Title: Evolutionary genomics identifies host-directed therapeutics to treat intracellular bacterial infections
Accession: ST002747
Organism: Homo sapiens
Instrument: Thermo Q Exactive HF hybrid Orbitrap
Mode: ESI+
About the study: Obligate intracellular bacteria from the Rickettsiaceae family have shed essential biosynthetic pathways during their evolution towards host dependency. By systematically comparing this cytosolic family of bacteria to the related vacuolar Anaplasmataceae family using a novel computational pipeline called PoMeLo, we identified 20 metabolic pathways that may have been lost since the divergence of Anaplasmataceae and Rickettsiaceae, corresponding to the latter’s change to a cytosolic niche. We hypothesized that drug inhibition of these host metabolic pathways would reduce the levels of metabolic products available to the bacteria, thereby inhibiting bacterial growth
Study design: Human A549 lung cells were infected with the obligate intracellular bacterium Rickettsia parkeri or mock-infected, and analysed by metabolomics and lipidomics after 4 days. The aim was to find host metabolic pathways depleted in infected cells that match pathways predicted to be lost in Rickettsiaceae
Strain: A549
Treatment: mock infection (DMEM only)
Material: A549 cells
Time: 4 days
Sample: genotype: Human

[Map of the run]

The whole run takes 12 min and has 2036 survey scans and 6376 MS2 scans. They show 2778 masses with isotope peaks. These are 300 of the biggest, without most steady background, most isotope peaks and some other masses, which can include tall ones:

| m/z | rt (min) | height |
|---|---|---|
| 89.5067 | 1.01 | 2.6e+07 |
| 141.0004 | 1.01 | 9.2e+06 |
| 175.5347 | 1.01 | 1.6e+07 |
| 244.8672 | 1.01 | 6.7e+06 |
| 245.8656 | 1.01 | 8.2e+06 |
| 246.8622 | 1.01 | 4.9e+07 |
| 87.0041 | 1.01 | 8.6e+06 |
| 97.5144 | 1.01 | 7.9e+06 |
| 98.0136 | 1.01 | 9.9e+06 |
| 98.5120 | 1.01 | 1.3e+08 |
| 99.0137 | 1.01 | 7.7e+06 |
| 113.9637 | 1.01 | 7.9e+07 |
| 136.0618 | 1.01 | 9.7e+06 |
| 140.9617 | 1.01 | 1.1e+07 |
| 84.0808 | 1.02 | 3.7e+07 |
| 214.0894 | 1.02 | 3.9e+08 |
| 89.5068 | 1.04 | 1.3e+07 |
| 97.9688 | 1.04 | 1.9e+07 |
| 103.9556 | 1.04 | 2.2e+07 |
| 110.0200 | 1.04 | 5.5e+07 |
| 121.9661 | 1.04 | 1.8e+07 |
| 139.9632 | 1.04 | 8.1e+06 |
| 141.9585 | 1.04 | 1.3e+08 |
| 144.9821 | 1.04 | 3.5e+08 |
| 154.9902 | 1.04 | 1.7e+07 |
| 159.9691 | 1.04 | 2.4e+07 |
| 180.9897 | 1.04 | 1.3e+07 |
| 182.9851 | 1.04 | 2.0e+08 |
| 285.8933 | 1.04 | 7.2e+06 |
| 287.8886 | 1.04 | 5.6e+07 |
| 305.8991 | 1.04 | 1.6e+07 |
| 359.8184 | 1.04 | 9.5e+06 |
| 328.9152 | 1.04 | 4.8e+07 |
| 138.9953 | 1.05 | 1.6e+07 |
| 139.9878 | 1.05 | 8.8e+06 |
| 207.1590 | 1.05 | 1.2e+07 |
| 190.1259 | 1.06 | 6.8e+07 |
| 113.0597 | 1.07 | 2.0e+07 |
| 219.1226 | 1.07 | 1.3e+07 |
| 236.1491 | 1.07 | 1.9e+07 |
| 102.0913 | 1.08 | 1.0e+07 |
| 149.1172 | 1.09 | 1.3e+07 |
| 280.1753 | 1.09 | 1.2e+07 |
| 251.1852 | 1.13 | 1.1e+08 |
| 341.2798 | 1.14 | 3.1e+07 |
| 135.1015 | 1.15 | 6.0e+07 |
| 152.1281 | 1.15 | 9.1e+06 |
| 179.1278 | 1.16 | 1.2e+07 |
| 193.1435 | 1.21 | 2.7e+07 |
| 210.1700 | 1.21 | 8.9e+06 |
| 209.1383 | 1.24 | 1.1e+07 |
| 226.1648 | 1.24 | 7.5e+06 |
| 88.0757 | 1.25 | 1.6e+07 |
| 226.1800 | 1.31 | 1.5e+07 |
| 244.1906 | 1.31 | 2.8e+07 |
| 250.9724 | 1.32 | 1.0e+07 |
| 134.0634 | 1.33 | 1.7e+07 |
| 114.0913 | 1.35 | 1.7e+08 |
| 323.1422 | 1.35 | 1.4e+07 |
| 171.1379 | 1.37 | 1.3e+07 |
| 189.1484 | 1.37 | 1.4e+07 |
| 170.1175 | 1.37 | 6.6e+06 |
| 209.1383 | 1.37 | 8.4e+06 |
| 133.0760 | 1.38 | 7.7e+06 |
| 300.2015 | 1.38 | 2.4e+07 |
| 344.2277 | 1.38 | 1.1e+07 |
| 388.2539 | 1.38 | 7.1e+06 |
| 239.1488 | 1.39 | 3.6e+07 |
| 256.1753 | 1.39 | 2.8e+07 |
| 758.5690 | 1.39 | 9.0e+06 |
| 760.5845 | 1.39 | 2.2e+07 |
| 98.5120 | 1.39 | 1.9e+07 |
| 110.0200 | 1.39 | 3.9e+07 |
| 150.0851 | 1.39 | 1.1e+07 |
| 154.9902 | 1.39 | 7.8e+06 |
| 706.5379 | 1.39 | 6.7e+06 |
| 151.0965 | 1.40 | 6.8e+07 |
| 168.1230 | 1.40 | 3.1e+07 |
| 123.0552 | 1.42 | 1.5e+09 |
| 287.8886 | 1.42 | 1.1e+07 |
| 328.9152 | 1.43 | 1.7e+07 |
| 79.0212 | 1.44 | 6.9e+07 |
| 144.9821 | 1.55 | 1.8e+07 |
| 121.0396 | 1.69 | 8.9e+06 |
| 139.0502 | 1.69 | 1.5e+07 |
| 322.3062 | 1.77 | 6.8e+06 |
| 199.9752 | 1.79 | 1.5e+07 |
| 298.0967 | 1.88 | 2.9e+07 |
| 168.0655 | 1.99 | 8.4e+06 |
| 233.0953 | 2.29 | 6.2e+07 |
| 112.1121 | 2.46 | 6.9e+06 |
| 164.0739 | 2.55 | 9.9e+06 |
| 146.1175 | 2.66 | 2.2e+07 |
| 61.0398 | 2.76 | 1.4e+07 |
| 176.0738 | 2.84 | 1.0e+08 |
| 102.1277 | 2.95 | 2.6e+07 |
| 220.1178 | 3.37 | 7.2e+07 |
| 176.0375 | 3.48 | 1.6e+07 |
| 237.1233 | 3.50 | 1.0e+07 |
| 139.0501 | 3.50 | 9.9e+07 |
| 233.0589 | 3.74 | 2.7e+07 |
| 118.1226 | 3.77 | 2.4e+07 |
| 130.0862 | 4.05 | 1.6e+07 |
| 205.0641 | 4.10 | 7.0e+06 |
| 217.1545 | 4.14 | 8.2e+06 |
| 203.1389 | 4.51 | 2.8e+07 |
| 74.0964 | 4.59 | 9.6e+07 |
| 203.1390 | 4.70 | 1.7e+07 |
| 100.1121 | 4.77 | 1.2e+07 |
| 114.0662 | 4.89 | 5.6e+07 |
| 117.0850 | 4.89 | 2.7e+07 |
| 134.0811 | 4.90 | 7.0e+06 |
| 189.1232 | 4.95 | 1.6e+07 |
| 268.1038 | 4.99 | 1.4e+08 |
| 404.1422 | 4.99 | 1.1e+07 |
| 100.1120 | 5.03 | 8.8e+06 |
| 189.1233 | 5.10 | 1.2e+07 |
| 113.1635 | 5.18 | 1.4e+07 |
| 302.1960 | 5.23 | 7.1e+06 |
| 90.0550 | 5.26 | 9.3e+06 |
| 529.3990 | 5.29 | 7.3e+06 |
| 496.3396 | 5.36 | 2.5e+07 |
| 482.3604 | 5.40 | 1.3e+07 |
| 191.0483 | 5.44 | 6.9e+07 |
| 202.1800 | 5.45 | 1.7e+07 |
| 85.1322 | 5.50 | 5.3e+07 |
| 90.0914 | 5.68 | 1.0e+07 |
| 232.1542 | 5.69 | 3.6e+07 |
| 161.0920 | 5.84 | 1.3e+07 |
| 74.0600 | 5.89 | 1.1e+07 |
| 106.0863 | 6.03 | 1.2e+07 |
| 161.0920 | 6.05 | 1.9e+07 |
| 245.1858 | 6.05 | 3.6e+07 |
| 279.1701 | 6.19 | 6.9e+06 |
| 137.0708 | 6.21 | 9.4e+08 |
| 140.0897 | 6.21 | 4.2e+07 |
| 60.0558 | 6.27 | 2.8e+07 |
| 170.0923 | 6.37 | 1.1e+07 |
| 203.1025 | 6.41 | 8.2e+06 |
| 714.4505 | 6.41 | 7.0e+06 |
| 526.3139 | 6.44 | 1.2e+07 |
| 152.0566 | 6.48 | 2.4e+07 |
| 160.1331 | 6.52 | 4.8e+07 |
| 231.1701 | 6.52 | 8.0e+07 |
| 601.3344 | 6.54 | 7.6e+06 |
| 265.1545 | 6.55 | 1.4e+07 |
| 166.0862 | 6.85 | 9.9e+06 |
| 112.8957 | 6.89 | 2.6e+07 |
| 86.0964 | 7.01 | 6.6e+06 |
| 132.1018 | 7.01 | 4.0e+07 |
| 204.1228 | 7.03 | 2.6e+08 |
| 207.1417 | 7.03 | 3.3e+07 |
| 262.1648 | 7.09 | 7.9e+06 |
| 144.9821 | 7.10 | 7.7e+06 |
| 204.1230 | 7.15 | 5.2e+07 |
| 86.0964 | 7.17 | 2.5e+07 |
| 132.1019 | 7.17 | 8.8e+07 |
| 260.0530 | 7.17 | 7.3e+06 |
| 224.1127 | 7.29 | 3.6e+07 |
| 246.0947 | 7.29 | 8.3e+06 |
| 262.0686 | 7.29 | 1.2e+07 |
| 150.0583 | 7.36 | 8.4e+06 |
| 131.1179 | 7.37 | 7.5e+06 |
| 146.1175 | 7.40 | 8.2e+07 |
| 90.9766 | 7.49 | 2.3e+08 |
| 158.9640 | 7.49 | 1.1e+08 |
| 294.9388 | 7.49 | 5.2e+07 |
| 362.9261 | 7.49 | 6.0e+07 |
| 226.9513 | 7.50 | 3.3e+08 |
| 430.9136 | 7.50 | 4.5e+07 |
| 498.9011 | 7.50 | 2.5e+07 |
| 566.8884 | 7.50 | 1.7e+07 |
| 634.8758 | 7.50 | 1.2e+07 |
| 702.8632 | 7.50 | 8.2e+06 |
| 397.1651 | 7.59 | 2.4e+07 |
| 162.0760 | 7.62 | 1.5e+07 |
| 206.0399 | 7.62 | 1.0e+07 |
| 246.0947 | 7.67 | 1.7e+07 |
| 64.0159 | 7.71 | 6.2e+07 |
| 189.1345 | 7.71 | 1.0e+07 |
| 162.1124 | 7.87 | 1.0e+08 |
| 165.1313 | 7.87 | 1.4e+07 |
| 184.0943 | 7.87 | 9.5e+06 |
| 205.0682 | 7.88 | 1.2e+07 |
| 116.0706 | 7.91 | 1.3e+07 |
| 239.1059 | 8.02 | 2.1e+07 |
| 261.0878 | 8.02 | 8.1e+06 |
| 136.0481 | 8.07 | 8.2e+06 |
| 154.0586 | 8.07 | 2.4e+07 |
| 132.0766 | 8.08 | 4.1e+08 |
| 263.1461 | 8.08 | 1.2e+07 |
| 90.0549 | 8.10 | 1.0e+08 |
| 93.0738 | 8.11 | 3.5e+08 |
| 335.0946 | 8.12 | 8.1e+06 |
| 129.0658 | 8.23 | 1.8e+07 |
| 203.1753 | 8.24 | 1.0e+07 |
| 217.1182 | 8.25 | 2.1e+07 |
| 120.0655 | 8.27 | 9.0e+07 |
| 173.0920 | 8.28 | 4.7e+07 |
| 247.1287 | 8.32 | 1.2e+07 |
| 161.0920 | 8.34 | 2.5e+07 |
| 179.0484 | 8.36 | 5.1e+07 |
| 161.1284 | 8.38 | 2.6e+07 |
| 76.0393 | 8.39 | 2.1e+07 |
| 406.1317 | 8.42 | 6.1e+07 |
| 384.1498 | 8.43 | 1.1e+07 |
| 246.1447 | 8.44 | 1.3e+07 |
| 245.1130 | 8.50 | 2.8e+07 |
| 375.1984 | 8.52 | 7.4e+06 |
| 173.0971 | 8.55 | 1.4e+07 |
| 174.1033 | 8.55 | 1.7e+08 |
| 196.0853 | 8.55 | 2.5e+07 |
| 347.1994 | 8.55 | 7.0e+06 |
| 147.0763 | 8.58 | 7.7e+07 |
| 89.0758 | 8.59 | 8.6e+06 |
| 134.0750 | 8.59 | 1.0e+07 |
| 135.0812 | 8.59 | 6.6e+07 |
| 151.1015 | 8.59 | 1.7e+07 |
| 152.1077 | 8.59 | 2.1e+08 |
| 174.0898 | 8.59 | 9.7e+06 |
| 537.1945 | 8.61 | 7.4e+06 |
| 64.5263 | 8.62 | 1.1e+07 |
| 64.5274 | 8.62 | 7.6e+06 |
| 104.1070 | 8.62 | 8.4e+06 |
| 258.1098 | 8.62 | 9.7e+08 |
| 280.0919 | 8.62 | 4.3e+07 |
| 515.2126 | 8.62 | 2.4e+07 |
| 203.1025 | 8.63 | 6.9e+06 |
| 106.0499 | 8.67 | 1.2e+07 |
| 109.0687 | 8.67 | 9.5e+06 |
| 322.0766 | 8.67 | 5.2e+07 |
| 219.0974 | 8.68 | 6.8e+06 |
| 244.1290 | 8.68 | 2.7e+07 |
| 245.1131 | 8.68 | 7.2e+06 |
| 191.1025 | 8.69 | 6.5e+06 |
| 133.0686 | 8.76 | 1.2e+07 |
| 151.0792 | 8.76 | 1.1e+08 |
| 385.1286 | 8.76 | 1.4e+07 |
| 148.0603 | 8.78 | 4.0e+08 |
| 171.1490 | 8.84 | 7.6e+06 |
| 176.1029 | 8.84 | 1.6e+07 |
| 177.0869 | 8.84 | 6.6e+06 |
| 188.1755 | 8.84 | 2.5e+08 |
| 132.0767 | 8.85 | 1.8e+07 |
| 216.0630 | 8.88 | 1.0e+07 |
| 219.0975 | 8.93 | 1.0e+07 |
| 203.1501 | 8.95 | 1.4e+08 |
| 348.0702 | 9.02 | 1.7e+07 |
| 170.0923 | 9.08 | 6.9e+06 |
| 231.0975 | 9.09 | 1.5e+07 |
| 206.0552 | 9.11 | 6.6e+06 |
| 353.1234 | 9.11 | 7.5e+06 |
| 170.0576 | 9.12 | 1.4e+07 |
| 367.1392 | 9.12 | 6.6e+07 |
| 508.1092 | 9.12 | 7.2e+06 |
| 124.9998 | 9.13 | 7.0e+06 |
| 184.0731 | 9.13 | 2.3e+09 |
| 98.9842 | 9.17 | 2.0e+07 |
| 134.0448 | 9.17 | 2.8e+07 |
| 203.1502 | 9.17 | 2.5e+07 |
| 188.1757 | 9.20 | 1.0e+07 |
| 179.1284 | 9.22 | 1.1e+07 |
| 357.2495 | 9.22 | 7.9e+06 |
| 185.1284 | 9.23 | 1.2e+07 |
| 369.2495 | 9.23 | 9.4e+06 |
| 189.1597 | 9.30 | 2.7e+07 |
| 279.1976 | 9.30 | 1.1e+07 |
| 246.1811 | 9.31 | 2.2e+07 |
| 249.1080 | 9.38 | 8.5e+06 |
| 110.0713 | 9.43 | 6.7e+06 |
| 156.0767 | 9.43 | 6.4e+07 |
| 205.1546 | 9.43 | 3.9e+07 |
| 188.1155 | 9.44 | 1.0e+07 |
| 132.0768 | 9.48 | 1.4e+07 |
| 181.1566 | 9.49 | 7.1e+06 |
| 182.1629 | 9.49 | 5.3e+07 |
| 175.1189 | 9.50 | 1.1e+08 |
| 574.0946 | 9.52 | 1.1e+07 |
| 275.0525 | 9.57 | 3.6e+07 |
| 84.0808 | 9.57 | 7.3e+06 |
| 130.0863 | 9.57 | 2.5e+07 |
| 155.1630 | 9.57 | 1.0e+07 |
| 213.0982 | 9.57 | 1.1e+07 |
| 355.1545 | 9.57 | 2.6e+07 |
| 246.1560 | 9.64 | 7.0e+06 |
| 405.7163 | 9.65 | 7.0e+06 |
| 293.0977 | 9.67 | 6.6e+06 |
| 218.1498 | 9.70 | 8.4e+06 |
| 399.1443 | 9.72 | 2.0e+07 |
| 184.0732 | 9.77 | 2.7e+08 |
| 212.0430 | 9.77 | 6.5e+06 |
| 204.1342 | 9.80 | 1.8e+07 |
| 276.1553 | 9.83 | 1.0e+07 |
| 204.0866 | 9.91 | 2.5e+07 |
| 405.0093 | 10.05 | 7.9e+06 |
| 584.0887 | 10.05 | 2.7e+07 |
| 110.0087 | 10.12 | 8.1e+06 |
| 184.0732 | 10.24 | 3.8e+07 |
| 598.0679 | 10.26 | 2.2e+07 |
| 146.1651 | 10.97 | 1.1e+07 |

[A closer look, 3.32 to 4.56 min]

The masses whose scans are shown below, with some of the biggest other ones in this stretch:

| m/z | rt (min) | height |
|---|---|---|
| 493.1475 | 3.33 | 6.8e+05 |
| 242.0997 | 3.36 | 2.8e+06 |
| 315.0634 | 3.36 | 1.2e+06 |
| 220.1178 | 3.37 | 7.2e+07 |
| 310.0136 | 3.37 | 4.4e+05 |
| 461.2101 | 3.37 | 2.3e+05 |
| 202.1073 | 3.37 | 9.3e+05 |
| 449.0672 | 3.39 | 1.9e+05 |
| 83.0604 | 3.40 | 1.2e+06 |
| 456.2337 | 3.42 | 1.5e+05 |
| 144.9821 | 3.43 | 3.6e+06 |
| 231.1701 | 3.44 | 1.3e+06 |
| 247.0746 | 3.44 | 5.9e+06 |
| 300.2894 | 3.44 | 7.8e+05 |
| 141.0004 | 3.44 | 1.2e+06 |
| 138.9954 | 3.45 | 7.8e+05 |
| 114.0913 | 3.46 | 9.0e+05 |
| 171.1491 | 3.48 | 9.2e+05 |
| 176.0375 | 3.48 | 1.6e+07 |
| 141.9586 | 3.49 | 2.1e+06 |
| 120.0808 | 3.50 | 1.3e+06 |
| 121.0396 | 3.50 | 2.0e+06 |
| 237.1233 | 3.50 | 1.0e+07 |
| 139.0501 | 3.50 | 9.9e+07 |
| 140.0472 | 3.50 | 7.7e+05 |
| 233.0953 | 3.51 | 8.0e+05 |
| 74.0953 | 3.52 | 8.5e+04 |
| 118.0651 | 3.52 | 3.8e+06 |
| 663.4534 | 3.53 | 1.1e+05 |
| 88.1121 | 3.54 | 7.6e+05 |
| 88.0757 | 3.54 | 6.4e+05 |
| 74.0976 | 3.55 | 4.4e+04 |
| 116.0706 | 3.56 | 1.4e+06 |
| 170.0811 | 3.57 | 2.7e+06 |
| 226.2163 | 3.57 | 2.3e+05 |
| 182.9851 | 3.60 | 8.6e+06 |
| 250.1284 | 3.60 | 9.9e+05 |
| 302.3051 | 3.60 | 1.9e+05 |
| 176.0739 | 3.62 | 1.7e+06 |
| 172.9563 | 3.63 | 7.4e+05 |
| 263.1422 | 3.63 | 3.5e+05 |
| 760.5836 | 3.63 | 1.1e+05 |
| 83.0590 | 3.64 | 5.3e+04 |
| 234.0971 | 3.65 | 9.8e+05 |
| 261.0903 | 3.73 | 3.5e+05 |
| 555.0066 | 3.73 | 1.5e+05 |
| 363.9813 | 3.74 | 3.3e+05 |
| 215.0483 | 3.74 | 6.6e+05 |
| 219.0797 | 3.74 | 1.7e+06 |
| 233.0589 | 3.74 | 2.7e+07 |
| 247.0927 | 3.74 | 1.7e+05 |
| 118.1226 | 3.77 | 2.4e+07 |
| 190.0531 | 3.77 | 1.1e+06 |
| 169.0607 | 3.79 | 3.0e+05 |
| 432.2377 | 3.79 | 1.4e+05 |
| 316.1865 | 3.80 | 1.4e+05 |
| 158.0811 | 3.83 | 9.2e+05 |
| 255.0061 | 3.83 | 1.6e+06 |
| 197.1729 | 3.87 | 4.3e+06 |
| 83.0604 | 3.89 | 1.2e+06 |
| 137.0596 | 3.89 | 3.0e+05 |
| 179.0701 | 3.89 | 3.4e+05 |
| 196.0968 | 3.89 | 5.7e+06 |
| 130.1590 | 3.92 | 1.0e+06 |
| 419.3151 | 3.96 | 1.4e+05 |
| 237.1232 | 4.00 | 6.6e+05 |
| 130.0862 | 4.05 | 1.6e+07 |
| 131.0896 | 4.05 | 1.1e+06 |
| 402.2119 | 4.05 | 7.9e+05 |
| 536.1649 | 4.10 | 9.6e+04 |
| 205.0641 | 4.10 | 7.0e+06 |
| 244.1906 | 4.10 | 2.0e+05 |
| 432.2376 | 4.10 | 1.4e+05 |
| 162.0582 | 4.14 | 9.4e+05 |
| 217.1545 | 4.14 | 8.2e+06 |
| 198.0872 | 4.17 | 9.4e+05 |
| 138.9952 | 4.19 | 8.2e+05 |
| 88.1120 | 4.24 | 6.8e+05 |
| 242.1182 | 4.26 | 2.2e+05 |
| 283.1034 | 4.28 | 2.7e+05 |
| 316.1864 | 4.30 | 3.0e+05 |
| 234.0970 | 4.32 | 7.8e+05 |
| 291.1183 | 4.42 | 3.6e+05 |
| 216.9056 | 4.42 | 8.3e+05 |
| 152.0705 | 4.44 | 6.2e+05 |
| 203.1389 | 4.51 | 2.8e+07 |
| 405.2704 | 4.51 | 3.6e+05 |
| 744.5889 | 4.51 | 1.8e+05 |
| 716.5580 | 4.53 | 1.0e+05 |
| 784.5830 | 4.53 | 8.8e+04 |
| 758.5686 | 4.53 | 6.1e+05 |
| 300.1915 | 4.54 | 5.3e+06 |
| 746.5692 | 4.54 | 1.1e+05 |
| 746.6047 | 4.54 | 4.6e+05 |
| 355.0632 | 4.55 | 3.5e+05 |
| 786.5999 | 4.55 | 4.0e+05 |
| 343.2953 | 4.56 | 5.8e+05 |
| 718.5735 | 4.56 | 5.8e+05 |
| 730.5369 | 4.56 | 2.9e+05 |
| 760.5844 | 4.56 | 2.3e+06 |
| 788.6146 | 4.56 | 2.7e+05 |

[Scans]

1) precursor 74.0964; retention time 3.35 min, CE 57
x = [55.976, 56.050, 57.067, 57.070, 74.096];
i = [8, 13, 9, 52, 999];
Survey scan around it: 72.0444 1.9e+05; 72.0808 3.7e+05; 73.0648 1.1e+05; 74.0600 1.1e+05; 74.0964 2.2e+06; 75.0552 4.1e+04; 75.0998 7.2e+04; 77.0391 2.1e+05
Ion formula C4H12N+; adduct and structure open. Estimated probability 0.98. Class: Organonitrogen compounds. A better scan would help confirm this.
Peak formulas, by exact mass: 74.096: C4H12N+ (precursor); 57.070: C4H9+ (NH3 lost)

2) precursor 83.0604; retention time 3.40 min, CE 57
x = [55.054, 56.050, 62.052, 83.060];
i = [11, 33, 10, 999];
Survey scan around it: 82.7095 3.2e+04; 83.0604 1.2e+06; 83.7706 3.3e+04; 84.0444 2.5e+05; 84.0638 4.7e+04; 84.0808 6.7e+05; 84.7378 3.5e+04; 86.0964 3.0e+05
Ion C4H7N2+, likely [M+H]+ of C4H6N2; structure open. Estimated probability 0.85.
Peak formulas, by exact mass: 83.060: C4H7N2+ (precursor); 56.050: C3H6N+ (HCN lost)
Chance of each structure for C4H6N2 [M+H]+: Fomepizole, Cc1cn[nH]c1 0.31; 1-Methylimidazole, Cn1ccnc1 0.05; 4-methylimidazole, Cc1cnc[nH]1 0.03; 2-Methylimidazole, Cc1ncc[nH]1 0.03; something else 0.58

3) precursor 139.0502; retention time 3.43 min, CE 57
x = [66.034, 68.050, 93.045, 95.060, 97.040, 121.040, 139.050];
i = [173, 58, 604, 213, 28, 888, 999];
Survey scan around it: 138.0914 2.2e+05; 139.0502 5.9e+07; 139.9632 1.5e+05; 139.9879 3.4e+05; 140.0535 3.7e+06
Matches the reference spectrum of Urocanic acid. Formula C6H6N2O2, ion [M+H]+, structure O=C(O)C=Cc1cnc[nH]1.
Peak formulas, by exact mass: 139.050: C6H7N2O2+ (precursor); 121.040: C6H5N2O+ (H2O lost); 97.040: C4H5N2O+ (C2H2O lost); 95.060: C5H7N2+ (CO2 lost); 93.045: C5H5N2+ (CH2O2 lost); 68.050: C4H6N+ (C2HNO2 lost); 66.034: C4H4N+ (C2H3NO2 lost)

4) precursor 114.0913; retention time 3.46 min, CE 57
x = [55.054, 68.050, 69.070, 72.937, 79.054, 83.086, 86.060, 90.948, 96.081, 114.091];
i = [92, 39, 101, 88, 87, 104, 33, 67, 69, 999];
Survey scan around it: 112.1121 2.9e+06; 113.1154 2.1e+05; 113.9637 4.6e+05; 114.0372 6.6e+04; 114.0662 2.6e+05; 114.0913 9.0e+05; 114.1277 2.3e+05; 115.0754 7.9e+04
Ion formula C6H12NO+; adduct and structure open. Estimated probability 1.00. The spectrum may be mixed.
Peak formulas, by exact mass: 114.091: C6H12NO+ (precursor); 96.081: C6H10N+ (H2O lost); 86.060: C4H8NO+ (C2H4 lost); 79.054: C6H7+ (H2O + NH3 lost); 69.070: C5H9+ (CH3NO lost); 68.050: C4H6N+ (C2H6O lost); 55.054: C4H7+ (C2H5NO lost)

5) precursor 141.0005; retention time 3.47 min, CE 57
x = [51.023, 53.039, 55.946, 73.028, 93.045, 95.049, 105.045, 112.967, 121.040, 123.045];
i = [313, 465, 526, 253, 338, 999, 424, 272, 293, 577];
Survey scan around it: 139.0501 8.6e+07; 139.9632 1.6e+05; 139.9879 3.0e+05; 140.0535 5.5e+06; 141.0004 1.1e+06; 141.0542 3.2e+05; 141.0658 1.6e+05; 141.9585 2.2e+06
Ion formula C6H5O2S+; adduct and structure open. Much of the strong signal is not assigned to this ion.

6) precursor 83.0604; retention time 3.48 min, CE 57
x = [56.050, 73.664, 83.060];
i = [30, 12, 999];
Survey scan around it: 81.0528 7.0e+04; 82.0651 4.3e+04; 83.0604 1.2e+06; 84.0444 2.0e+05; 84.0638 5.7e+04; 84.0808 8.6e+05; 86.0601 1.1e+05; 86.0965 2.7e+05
Ion C4H7N2+, likely [M+H]+ of C4H6N2; structure open. A better scan would help confirm this. Estimated probability 0.79.
Peak formulas, by exact mass: 83.060: C4H7N2+ (precursor); 56.050: C3H6N+ (HCN lost)
Chance of each structure for C4H6N2 [M+H]+: Fomepizole, Cc1cn[nH]c1 0.28; 1-Methylimidazole, Cn1ccnc1 0.04; 4-methylimidazole, Cc1cnc[nH]1 0.03; 2-Methylimidazole, Cc1ncc[nH]1 0.03; something else 0.62

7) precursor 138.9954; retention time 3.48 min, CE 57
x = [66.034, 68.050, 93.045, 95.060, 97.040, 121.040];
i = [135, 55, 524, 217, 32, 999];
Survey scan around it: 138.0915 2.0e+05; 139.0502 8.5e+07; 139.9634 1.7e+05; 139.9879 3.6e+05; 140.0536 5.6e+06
No formula scored well. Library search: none. The spectrum may be mixed.

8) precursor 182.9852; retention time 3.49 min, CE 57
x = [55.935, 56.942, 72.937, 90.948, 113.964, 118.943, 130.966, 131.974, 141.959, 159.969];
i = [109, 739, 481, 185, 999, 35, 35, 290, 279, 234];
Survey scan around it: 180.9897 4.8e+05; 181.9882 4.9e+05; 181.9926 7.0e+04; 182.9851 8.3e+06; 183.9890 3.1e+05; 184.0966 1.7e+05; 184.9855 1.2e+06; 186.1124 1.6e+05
Reads as inorganic or metal-containing ion. Estimated probability 0.80.

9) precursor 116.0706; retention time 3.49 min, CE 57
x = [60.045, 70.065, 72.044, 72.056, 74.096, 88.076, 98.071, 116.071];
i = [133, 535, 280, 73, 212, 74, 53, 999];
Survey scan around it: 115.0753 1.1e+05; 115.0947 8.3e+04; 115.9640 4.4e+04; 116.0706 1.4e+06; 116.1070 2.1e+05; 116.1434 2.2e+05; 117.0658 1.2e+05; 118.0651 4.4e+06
[M+H]+ of C5H9NO2; a weak lead is Proline, O=C(O)C1CCCN1 or something close to it. Estimated probability 0.54. Class: Carboxylic acids and derivatives.
Peak formulas, by exact mass: 116.071: C5H10NO2+ (precursor); 88.076: C4H10NO+ (CO lost); 72.044: C3H6NO+ (C2H4O lost); 70.065: C4H8N+ (CH2O2 lost); 60.045: C2H6NO+ (C3H4O lost)
Chance of each structure for C5H9NO2 [M+H]+: Proline, O=C(O)C1CCCN1 0.37; something else 0.63

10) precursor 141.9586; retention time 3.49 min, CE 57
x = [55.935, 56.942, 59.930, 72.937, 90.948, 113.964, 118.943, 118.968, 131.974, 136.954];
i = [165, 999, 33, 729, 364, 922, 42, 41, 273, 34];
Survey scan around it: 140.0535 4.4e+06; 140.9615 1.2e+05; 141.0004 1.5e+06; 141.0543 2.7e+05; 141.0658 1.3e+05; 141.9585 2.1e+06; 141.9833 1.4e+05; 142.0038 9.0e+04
Reads as inorganic or metal-containing ion. Estimated probability 0.80.

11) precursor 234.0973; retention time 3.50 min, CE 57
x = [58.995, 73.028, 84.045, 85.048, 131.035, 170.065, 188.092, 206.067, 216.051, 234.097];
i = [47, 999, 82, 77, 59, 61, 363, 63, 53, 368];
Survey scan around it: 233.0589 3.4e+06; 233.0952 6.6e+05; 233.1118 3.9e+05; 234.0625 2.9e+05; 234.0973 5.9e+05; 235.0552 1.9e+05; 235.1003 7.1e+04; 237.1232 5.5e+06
Ion C9H16NO6+, likely [M+H]+ of C9H15NO6; structure open. Estimated probability 0.77. Class: Carboxylic acids and derivatives.
Peak formulas, by exact mass: 234.097: C9H16NO6+ (precursor); 188.092: C8H14NO4+ (CH2O2 lost); 84.045: C4H6NO+; 73.028: C3H5O2+
Chance of each structure for C9H15NO6 [M+H]+: 2-[bis(2-formyloxyethyl)amino]ethyl formate, O=COCCN(CCOC=O)CCOC=O 0.13; 3-[bis(2-carboxyethyl)amino]propanoic acid, O=C(O)CCN(CCC(=O)O)CCC(=O)O 0.05; something else 0.82

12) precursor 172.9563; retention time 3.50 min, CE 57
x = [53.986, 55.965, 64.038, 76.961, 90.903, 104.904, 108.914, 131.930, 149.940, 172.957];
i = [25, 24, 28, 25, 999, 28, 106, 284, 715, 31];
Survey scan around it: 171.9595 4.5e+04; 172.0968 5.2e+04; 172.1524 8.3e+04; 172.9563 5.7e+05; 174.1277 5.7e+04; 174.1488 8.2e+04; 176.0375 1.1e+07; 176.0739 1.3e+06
Reads as inorganic or metal-containing ion. Estimated probability 0.80.

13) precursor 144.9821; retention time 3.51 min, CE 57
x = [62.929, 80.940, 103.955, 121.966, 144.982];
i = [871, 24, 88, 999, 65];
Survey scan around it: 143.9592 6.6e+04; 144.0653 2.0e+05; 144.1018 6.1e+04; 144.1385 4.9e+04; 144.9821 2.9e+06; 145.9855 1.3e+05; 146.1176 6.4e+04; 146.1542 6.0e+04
Reads as inorganic or metal-containing ion. Estimated probability 0.80.

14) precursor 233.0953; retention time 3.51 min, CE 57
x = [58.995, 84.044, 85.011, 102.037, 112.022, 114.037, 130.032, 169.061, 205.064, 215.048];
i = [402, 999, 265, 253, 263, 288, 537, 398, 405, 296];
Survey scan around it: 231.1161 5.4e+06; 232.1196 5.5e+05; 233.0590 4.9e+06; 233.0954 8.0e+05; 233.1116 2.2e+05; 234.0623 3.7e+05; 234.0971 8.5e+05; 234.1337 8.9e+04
Losses from the precursor: C2H4 to 205.064. Small ions: 84.044 C4H6NO+. No formula scored well. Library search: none. The spectrum may be mixed.

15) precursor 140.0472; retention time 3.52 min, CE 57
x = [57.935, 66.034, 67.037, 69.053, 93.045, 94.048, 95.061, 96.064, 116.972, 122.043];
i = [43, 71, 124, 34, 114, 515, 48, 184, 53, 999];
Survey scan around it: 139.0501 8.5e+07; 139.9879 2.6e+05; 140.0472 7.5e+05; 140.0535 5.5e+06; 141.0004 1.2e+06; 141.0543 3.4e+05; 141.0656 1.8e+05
Small ions: 93.045 C5H5N2+, 66.034 C4H4N+. No formula scored well. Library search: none. The spectrum may be mixed.

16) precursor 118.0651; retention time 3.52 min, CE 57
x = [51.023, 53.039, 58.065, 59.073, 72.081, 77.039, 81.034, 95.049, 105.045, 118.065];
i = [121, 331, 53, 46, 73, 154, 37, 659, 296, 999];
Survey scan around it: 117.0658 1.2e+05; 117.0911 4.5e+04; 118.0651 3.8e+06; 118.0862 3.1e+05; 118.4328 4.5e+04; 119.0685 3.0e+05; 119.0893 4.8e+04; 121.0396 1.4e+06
Ion formula C8H8N+; adduct and structure open.

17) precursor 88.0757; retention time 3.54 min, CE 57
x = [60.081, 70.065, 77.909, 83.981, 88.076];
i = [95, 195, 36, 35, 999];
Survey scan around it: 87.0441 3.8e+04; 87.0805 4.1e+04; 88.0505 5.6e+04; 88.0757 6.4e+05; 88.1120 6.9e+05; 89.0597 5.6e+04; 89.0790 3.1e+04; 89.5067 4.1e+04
Ion C4H10NO+, likely [M+H]+ of C4H9NO; structure open. Estimated probability 0.77. The spectrum may be mixed.
Peak formulas, by exact mass: 88.076: C4H10NO+ (precursor); 70.065: C4H8N+ (H2O lost); 60.081: C3H10N+ (CO lost)
Chance of each structure for C4H9NO [M+H]+: 2-(1-Aziridinyl)ethanol, OCCN1CC1 0.14; 2-aminobut-3-en-2-ol, C=CC(C)(N)O 0.06; (1-methylaziridin-2-yl)methanol, CN1CC1CO 0.05; something else 0.75

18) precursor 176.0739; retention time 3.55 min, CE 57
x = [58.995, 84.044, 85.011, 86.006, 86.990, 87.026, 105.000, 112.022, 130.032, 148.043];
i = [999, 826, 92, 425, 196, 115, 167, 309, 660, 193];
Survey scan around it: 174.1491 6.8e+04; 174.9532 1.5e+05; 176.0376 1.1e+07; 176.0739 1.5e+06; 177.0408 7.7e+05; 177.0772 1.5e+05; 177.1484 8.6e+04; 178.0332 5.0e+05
Ion C7H14NO2S+, likely [M+H]+ of C7H13NO2S; structure open. Estimated probability 0.82. The spectrum may be mixed.
Peak formulas, by exact mass: 148.043: C5H10NO2S+ (C2H4 lost); 130.032: C5H8NOS+ (C2H6O lost); 112.022: C5H6NS+; 105.000: C3H5O2S+ (C4H9N lost); 87.026: C4H7S+ (C3H7NO2 lost); 86.990: C3H3OS+ (C4H11NO lost); 86.006: C3H4NS+ (C4H10O2 lost); 85.011: C4H5S+ (C3H9NO2 lost); 84.044: C4H6NO+ (C3H8OS lost); 58.995: C2H3S+
Chance of each structure for C7H13NO2S [M+H]+: 2-propyl-1,3-thiazolidine-4-carboxylic acid, CCCC1NC(C(=O)O)CS1 0.18; 2-propan-2-yl-1,3-thiazolidine-4-carboxylic acid, CC(C)C1NC(C(=O)O)CS1 0.07; something else 0.75

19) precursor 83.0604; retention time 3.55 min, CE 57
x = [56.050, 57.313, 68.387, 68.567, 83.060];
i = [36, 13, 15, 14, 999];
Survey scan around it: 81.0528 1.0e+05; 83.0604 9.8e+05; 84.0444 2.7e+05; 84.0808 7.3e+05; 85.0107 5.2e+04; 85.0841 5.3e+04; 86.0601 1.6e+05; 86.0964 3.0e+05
Ion formula C4H7N2+; adduct and structure open. A better scan would help confirm this.

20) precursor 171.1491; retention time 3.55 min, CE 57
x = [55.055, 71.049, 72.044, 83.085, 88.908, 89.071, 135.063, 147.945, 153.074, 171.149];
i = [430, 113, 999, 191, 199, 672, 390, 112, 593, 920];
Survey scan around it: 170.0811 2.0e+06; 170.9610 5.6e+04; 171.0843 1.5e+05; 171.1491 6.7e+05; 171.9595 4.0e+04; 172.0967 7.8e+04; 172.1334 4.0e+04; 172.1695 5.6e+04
[M+H]+ of C9H18N2O; best candidate, uncertain: 3-Cyclohexyl-1,1-dimethylurea, CN(C)C(=O)NC1CCCCC1. Estimated probability 0.68.
Peak formulas, by exact mass: 171.149: C9H19N2O+ (precursor); 89.071: C3H9N2O+ (C6H10 lost); 83.085: C6H11+ (C3H8N2O lost); 72.044: C3H6NO+ (C6H13N lost); 71.049: C4H7O+; 55.055: C4H7+
Chance of each structure for C9H18N2O [M+H]+: 3-Cyclohexyl-1,1-dimethylurea, CN(C)C(=O)NC1CCCCC1 0.68; something else 0.32

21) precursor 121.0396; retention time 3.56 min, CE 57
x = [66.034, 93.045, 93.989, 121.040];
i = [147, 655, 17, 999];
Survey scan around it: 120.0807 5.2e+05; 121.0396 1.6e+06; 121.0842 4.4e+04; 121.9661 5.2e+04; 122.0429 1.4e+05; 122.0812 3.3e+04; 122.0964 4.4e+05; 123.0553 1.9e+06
Appears at about the same time as scan 3, and together they fit one molecule, C6H6N2O2, as [M+H]+ there and [M+H-H2O]+ here. So this ion is probably C6H5N2O+.
Peak formulas, by exact mass: 121.040: C6H5N2O+ (precursor); 93.045: C5H5N2+ (CO lost); 66.034: C4H4N+ (C2HNO lost)

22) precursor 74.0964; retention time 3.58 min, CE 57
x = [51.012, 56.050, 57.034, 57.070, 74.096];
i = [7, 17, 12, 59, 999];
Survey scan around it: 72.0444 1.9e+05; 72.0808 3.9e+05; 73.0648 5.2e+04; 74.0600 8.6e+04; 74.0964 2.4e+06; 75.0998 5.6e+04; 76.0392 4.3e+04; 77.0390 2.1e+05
Ion formula C4H12N+; adduct and structure open. Estimated probability 1.00. Class: Organonitrogen compounds. May be an in-source fragment.
Peak formulas, by exact mass: 74.096: C4H12N+ (precursor); 57.070: C4H9+ (NH3 lost)

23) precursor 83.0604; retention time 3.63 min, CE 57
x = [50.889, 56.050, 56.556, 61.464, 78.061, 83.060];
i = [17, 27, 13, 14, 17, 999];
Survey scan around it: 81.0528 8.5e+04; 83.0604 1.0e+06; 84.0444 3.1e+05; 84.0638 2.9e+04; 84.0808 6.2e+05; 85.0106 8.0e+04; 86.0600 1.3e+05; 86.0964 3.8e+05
Ion formula C4H7N2+; adduct and structure open. A better scan would help confirm this.

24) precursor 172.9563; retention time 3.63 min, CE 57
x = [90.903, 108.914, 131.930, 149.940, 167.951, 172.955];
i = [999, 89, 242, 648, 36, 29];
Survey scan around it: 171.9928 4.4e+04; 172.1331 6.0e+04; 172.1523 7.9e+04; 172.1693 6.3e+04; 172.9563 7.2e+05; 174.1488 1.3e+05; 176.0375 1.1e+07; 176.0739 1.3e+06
Reads as inorganic or metal-containing ion. Estimated probability 0.80.

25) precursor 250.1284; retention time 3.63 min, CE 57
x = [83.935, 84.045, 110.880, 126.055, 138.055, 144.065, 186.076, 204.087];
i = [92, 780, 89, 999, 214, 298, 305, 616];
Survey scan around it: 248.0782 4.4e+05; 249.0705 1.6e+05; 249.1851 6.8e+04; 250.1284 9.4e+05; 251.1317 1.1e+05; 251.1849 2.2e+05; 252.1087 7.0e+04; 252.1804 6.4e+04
[M+H]+ of C10H19NO6; best candidate, uncertain: CCOC1OC(CO)C(O)C(O)C1NC(C)=O. Estimated probability 0.69. Class: Organooxygen compounds.
Peak formulas, by exact mass: 204.087: C8H14NO5+ (C2H6O lost); 186.076: C8H12NO4+; 144.065: C6H10NO3+; 138.055: C7H8NO2+; 126.055: C6H8NO2+; 84.045: C4H6NO+
Chance of each structure for C10H19NO6 [M+H]+: CCOC1OC(CO)C(O)C(O)C1NC(C)=O 0.69; something else 0.31

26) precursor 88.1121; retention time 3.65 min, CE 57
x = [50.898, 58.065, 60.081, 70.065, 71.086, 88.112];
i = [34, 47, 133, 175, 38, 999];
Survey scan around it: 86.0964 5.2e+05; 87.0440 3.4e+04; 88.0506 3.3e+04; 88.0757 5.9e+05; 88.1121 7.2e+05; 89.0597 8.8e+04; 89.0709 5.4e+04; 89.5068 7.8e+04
Ion C5H14N+, likely [M+H]+ of C5H13N; structure open. Estimated probability 0.82.
Peak formulas, by exact mass: 88.112: C5H14N+ (precursor); 71.086: C5H11+ (NH3 lost); 60.081: C3H10N+ (C2H4 lost); 58.065: C3H8N+ (C2H6 lost)
Chance of each structure for C5H13N [M+H]+: 2-Methylbutylamine, CCC(C)CN 0.31; Isoamylamine, CC(C)CCN 0.17; Pentylamine, CCCCCN 0.13; 3-Aminopentane, CCC(N)CC 0.07; N-ethylpropan-2-amine, CCNC(C)C 0.07; something else 0.25

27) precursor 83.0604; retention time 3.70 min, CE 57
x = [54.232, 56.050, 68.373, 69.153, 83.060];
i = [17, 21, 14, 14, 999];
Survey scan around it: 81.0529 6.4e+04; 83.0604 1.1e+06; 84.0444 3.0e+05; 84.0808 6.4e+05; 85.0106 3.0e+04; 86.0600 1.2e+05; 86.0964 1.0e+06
Ion formula C4H7N2+; adduct and structure open. A better scan would help confirm this.

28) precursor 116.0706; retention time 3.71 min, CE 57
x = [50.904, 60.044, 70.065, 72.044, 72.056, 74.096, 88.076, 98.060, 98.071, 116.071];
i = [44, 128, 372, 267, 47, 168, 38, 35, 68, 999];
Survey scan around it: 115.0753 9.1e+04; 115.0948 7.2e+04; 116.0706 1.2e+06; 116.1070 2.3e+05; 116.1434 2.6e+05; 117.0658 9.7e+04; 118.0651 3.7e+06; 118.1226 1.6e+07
[M+H]+ of C5H9NO2; a weak lead is Proline, O=C(O)C1CCCN1 or something close to it. Estimated probability 0.54.
Peak formulas, by exact mass: 116.071: C5H10NO2+ (precursor); 98.060: C5H8NO+ (H2O lost); 88.076: C4H10NO+ (CO lost); 72.044: C3H6NO+ (C2H4O lost); 70.065: C4H8N+ (CH2O2 lost); 60.044: C2H6NO+ (C3H4O lost)
Chance of each structure for C5H9NO2 [M+H]+: Proline, O=C(O)C1CCCN1 0.37; something else 0.63

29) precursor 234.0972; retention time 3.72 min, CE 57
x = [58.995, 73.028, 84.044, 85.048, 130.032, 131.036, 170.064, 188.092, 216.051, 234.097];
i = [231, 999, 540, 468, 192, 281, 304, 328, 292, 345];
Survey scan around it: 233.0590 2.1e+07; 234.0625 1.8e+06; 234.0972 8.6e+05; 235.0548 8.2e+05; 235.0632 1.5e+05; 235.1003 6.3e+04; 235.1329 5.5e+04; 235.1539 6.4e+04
Best ion formula, uncertain: C9H16NO6+. Estimated probability 0.68. The spectrum may be mixed.
Peak formulas, by exact mass: 234.097: C9H16NO6+ (precursor); 188.092: C8H14NO4+ (CH2O2 lost); 131.036: C8H5NO+•; 84.044: C4H6NO+; 73.028: C3H5O2+

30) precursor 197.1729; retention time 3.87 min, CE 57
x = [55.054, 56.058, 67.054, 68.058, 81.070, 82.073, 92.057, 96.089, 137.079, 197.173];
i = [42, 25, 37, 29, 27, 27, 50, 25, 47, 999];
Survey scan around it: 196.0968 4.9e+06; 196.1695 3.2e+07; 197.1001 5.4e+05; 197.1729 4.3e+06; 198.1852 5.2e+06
Ion formula C12H22NO+; adduct and structure open. What was isolated is the M+1 isotope of that ion.

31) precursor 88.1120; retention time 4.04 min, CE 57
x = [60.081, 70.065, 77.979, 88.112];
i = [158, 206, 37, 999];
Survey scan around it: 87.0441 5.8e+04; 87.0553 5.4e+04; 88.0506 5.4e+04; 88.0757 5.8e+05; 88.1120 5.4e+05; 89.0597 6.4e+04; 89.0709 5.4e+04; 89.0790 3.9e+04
Ion C5H14N+, likely [M+H]+ of C5H13N; structure open. The spectrum may be mixed.

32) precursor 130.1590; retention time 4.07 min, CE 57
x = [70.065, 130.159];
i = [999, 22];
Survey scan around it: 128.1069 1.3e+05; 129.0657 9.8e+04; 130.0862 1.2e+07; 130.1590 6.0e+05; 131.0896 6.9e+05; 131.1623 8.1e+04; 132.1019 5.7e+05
Ion formula C8H20N+; adduct and structure open. A better scan would help confirm this. The spectrum may be mixed.

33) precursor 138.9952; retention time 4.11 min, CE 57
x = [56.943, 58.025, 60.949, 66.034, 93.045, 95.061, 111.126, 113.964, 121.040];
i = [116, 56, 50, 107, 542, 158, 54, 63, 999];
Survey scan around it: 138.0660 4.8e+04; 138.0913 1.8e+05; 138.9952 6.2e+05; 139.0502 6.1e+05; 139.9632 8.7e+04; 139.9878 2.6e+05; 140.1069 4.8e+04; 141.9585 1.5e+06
Reads as inorganic or metal-containing ion. A better scan would help confirm this. Estimated probability 0.78. The spectrum may be mixed.

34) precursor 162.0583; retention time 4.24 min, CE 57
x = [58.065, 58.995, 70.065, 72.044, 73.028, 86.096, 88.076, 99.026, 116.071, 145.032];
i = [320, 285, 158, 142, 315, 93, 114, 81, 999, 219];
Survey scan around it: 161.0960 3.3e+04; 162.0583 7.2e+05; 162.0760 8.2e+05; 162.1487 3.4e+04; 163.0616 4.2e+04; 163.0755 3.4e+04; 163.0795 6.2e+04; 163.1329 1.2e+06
Ion C6H12NO2S+, likely [M+H]+ of C6H11NO2S; structure open. Estimated probability 0.82. The spectrum may be mixed.
Peak formulas, by exact mass: 145.032: C6H9O2S+ (NH3 lost); 116.071: C5H10NO2+ (CH2S lost); 99.026: C5H7S+ (CH5NO2 lost); 88.076: C4H10NO+ (C2H2OS lost); 86.096: C5H12N+ (CO2S lost); 73.028: C3H5O2+ (C3H7NS lost); 72.044: C3H6NO+ (C3H6OS lost); 70.065: C4H8N+ (C2H4O2S lost); 58.995: C2H3S+; 58.065: C3H8N+
Chance of each structure for C6H11NO2S [M+H]+: 2-ethyl-1,3-thiazolidine-4-carboxylic acid, CCC1NC(C(=O)O)CS1 0.33; CC1(C)NC(C(=O)O)CS1 0.19; 6-methylthiomorpholine-3-carboxylic acid, CC1CNC(C(=O)O)CS1 0.04; something else 0.44

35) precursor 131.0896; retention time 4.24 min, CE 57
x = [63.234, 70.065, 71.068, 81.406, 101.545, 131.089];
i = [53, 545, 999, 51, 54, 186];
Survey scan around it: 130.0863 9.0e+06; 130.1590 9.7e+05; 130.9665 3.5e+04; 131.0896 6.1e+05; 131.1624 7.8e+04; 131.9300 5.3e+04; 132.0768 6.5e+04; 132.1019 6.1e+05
Ion formula C6H12NO2+; adduct and structure open. What was isolated is the M+1 isotope of that ion.

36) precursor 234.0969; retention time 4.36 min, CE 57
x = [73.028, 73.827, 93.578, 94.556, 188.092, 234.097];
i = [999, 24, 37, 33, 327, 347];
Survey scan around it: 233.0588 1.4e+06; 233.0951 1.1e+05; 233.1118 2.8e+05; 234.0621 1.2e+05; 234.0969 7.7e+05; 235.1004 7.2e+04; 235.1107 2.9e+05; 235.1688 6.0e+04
Ion formula C9H16NO6+; adduct and structure open. Estimated probability 0.97.
Peak formulas, by exact mass: 234.097: C9H16NO6+ (precursor); 188.092: C8H14NO4+ (CH2O2 lost); 73.028: C3H5O2+

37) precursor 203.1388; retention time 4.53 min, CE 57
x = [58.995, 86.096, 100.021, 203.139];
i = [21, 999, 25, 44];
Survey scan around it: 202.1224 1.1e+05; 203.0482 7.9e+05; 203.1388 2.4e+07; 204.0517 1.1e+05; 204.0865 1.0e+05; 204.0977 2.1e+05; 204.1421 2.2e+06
Best ion formula, uncertain: C9H19N2O3+. Estimated probability 0.88.
Peak formulas, by exact mass: 203.139: C9H19N2O3+ (precursor); 86.096: C5H12N+
Chance of each structure for C9H18N2O3 [M+H]+: Leu-ala, CC(C)CC(N)C(=O)NC(C)C(=O)O 0.24; Ala-Leu, CC(C)CC(NC(=O)C(C)N)C(=O)O 0.03; something else 0.73

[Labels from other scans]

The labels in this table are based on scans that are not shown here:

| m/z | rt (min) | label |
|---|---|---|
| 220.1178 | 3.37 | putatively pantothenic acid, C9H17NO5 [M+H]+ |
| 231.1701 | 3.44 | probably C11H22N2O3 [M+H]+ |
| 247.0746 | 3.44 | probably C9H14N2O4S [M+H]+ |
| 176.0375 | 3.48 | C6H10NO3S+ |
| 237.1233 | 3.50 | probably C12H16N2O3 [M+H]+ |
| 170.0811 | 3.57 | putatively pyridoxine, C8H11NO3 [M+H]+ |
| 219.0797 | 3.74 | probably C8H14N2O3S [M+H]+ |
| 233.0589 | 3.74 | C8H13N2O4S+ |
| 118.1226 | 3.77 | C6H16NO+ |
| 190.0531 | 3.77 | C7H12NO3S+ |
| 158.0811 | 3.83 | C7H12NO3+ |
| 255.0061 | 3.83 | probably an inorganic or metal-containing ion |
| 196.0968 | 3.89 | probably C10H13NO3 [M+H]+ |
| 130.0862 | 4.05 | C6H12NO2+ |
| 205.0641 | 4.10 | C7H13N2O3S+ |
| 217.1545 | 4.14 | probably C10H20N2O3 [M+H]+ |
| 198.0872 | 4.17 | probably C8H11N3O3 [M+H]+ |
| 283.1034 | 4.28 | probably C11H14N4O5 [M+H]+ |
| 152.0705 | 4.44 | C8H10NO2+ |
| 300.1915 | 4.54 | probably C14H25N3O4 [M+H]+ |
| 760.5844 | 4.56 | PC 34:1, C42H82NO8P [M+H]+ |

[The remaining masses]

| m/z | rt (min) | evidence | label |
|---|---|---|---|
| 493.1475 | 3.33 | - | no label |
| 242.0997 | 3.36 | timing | probably [M+Na]+ of the molecule that gives 220.1178 (putatively pantothenic acid) |
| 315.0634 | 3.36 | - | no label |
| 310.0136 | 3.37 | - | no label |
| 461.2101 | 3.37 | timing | probably [2M+Na]+ of the molecule that gives 220.1178 (putatively pantothenic acid) |
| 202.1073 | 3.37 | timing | probably [M+H-H2O]+ of the molecule that gives 220.1178 (putatively pantothenic acid) |
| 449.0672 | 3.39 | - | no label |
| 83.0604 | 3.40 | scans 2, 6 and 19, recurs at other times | probably C4H6N2 [M+H]+ (perhaps background, or a peak's tail) |
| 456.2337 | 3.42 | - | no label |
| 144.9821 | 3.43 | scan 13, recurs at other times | probably an inorganic or metal-containing ion (perhaps background, or a peak's tail) |
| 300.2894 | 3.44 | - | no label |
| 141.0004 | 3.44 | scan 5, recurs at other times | probably C6H5O2S+ (the spectrum may be mixed) (perhaps background, or a peak's tail) |
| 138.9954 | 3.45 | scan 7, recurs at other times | no label (perhaps background, or a peak's tail) |
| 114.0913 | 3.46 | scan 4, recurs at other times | C6H12NO+ (the spectrum may be mixed) (perhaps background, or a peak's tail) |
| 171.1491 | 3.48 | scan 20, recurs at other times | tentatively 3-Cyclohexyl-1,1-dimethylurea, C9H18N2O [M+H]+ (perhaps background, or a peak's tail) |
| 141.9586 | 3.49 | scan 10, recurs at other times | probably an inorganic or metal-containing ion (perhaps background, or a peak's tail) |
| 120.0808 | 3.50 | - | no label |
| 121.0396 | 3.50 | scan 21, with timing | probably [M+H-H2O]+ of the molecule that gives 139.0501 (putatively Urocanic acid) |
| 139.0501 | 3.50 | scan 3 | putatively Urocanic acid, C6H6N2O2 [M+H]+ |
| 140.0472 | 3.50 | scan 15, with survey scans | probably an isotope peak of 139.0501 |
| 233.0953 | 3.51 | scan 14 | no label |
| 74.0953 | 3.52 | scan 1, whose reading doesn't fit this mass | no label |
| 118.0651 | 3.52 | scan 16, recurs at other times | probably C8H8N+ (perhaps background, or a peak's tail) |
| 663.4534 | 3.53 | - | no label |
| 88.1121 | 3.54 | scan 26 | probably C5H13N [M+H]+ |
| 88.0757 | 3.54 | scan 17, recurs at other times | probably C4H9NO [M+H]+ (the spectrum may be mixed) (perhaps background, or a peak's tail) |
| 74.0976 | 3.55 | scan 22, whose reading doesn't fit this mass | no label |
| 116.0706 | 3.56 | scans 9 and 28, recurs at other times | tentatively Proline or an isomer, C5H9NO2 [M+H]+ (perhaps background, or a peak's tail) |
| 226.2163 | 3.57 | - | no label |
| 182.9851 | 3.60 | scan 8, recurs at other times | probably an inorganic or metal-containing ion (perhaps background, or a peak's tail) |
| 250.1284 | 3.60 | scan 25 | tentatively CCOC1OC(CO)C(O)C(O)C1NC(C)=O, C10H19NO6 [M+H]+ |
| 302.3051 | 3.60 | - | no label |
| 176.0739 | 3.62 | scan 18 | probably C7H13NO2S [M+H]+ (the spectrum may be mixed) |
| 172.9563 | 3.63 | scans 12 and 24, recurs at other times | probably an inorganic or metal-containing ion (perhaps background, or a peak's tail) |
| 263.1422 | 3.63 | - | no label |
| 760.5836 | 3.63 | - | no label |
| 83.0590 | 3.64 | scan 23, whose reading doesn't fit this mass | no label |
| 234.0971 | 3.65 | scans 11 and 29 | probably C9H15NO6 [M+H]+ |
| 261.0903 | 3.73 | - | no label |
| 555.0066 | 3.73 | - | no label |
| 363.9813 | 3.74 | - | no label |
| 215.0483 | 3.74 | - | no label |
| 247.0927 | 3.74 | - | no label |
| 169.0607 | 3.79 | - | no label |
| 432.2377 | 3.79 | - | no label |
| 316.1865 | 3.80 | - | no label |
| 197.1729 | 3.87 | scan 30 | perhaps an isotope peak of C12H22NO+ |
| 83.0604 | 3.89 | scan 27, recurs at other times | probably C4H7N2+ (perhaps background, or a peak's tail) |
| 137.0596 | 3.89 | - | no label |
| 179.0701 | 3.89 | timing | probably [M+H-NH3]+ of the molecule that gives 196.0968 (C10H13NO3) |
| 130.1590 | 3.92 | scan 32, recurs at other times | probably C8H20N+ (the spectrum may be mixed) (perhaps background, or a peak's tail) |
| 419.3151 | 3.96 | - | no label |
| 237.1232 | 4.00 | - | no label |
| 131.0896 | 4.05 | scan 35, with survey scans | probably an isotope peak of 130.0862 |
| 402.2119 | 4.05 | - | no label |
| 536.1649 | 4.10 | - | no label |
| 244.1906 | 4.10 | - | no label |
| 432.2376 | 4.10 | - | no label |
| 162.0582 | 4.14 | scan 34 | probably C6H11NO2S [M+H]+ (the spectrum may be mixed) |
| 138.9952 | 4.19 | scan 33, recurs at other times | probably an inorganic or metal-containing ion (perhaps background, or a peak's tail) |
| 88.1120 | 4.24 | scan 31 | probably C5H13N [M+H]+ (the spectrum may be mixed) |
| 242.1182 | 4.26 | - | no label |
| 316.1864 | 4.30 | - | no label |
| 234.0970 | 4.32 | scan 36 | C9H16NO6+ |
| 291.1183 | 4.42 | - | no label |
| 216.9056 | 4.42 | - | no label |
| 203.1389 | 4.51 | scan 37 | tentatively C9H19N2O3+ |
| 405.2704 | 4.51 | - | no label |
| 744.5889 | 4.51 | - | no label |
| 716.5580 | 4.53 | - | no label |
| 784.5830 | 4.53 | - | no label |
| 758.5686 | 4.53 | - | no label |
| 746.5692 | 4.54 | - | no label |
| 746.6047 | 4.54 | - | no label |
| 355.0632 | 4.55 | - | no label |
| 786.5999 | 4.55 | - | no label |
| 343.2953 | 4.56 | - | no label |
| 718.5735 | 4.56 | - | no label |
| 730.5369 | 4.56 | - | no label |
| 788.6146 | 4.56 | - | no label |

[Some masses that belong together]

- At 3.37 min, 4 masses probably come from one molecule, putatively pantothenic acid (C9H17NO5): 220.1178 [M+H]+, 242.0997 [M+Na]+, 202.1073 [M+H-H2O]+ and 461.2101 [2M+Na]+.
- At 3.50 min, 2 masses probably come from one molecule, putatively Urocanic acid (C6H6N2O2): 139.0501 [M+H]+ and 121.0396 [M+H-H2O]+.
- At 3.89 min, 2 masses probably come from one molecule, C10H13NO3: 196.0968 [M+H]+ and 179.0701 [M+H-NH3]+.